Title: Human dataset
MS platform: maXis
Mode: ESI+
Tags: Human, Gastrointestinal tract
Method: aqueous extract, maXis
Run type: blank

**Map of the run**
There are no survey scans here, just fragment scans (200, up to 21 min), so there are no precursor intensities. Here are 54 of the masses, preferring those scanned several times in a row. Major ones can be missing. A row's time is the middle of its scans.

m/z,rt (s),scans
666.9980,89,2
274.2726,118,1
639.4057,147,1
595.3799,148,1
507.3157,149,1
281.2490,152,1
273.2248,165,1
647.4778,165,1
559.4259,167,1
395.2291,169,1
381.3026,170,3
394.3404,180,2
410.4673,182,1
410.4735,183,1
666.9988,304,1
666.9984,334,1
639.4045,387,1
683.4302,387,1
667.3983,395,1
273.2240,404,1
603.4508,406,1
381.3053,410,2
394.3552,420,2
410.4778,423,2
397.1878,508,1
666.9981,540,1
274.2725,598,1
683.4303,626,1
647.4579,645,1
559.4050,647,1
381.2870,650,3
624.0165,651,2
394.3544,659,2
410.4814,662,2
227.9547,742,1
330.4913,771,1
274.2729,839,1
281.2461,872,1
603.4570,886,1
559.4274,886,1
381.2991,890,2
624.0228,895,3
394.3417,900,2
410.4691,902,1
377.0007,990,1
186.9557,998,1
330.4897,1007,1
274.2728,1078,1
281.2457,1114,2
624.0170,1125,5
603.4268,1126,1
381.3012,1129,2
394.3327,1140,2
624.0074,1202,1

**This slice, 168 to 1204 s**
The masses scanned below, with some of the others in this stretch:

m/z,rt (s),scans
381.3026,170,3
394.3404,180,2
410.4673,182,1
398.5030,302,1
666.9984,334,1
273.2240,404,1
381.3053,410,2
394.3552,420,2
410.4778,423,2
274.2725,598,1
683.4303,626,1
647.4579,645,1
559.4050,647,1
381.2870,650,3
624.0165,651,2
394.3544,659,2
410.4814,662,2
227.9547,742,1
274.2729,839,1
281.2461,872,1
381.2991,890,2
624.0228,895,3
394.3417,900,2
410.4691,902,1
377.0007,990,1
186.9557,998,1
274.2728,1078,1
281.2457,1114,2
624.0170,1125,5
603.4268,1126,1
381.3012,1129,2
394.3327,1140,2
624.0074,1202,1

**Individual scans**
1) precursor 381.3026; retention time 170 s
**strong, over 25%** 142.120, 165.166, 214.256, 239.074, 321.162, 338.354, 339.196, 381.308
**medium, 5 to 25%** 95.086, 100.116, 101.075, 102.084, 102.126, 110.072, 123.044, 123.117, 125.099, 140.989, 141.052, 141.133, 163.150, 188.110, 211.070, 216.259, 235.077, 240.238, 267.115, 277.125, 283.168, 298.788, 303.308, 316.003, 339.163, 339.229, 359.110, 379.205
Unknown.

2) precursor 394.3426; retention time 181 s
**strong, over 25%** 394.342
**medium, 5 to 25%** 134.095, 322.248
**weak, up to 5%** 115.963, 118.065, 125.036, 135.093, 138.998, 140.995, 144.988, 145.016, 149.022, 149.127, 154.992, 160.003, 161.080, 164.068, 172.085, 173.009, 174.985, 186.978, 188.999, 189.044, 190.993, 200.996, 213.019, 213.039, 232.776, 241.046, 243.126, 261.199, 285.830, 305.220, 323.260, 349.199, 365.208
No confident match or formula.

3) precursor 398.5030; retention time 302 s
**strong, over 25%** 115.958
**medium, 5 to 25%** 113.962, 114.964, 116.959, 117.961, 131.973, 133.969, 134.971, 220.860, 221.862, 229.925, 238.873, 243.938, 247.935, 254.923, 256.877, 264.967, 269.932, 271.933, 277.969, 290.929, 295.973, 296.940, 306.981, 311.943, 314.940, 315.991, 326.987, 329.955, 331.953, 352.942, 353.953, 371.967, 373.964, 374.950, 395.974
Likely inorganic or metal-containing ion. A better scan would help confirm this. (p = 0.78)

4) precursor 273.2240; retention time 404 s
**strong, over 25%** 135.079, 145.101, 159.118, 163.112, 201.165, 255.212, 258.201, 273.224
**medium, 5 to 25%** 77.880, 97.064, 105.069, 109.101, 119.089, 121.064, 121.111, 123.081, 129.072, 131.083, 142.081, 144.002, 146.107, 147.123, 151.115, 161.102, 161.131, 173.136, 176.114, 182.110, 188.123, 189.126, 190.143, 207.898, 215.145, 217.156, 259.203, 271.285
Neutral losses: H2O to 255.212.

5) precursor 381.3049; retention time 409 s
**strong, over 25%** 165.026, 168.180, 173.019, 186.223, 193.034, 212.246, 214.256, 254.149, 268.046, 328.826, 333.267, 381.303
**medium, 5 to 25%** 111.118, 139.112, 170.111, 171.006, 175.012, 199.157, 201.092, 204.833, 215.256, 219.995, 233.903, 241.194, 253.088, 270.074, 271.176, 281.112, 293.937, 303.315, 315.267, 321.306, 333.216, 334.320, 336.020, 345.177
Unassigned.

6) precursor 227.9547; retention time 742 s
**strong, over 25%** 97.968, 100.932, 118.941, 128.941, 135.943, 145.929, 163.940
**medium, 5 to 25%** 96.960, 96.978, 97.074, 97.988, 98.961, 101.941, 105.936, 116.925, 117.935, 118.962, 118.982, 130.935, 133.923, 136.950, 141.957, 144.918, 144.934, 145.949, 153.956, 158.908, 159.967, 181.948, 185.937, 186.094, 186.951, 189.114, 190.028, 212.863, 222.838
Neutral losses: CH2O2 to 181.948, CH2O2 + H2O to 163.940, C2H2O3 to 153.956.

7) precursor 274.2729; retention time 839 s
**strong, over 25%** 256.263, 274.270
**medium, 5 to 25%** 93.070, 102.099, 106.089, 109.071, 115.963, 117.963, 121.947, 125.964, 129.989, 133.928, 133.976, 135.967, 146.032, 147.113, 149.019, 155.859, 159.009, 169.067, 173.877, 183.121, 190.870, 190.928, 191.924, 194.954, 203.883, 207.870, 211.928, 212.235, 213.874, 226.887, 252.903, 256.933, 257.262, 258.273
Neutral losses: H2O to 256.263.

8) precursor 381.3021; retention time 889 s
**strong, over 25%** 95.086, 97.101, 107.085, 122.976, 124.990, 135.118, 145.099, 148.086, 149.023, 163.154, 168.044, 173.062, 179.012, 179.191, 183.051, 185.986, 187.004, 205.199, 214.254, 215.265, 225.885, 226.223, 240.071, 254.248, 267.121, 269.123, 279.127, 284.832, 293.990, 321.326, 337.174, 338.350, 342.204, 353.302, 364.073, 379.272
Unknown.

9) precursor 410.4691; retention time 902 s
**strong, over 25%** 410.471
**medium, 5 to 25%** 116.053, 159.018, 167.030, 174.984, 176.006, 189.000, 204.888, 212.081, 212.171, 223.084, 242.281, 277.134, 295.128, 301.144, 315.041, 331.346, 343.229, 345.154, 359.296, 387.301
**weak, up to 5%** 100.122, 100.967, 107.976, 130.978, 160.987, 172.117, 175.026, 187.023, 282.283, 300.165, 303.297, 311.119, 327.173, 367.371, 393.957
Ion formula probably C28H60N+. A better scan would help confirm this.

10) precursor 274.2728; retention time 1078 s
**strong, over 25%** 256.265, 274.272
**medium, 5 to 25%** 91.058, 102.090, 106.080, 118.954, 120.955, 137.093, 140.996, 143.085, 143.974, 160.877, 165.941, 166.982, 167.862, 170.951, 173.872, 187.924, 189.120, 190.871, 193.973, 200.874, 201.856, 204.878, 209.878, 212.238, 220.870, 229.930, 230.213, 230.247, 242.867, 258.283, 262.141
Ion formula probably C16H36NO2+.

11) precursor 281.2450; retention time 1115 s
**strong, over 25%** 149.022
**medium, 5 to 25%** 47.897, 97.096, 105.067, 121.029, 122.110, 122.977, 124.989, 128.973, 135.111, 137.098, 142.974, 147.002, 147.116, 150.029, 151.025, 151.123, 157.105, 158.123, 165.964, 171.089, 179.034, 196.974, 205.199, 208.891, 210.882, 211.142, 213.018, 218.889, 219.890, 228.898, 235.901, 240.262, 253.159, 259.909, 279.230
Ion formula probably C18H33O2+. A better scan would help confirm this. Much of the strong signal is not assigned to this ion.

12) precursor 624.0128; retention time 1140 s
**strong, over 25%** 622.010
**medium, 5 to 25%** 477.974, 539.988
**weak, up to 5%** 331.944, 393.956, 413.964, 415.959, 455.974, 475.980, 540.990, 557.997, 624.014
Likely inorganic or metal-containing ion. (p = 0.80)

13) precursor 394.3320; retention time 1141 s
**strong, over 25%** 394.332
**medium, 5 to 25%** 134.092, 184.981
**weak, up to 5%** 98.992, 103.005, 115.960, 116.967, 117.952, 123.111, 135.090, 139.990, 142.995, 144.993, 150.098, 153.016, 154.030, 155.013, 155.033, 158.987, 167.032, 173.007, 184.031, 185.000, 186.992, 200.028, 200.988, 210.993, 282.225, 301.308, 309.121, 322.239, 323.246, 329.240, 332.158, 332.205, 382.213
Candidate ion formulas, none certain: C24H44NO3+ 0.20.

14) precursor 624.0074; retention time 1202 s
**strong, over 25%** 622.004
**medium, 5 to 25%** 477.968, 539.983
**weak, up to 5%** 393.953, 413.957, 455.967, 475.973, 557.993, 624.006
Likely inorganic or metal-containing ion. (p = 0.80)

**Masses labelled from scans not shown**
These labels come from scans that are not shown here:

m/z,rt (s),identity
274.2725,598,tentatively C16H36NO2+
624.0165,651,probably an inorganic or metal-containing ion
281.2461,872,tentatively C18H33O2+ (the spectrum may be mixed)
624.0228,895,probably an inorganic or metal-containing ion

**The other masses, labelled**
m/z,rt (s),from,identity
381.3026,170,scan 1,unlabelled
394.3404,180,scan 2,unlabelled
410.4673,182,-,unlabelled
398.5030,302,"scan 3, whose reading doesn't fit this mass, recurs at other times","unlabelled (perhaps background, or a peak's tail)"
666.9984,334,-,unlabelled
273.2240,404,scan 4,unlabelled
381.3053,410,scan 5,unlabelled
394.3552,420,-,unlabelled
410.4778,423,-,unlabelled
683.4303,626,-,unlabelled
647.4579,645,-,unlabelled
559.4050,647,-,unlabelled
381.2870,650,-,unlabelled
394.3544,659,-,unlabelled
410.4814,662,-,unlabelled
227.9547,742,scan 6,unlabelled
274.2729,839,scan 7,unlabelled
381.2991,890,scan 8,unlabelled
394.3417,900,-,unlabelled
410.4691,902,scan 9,tentatively C28H60N+
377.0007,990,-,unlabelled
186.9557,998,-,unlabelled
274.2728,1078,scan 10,tentatively C16H36NO2+
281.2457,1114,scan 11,tentatively C18H33O2+ (the spectrum may be mixed)
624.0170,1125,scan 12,probably an inorganic or metal-containing ion
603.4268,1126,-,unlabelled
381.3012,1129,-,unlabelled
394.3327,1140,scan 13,unlabelled
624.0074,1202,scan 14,probably an inorganic or metal-containing ion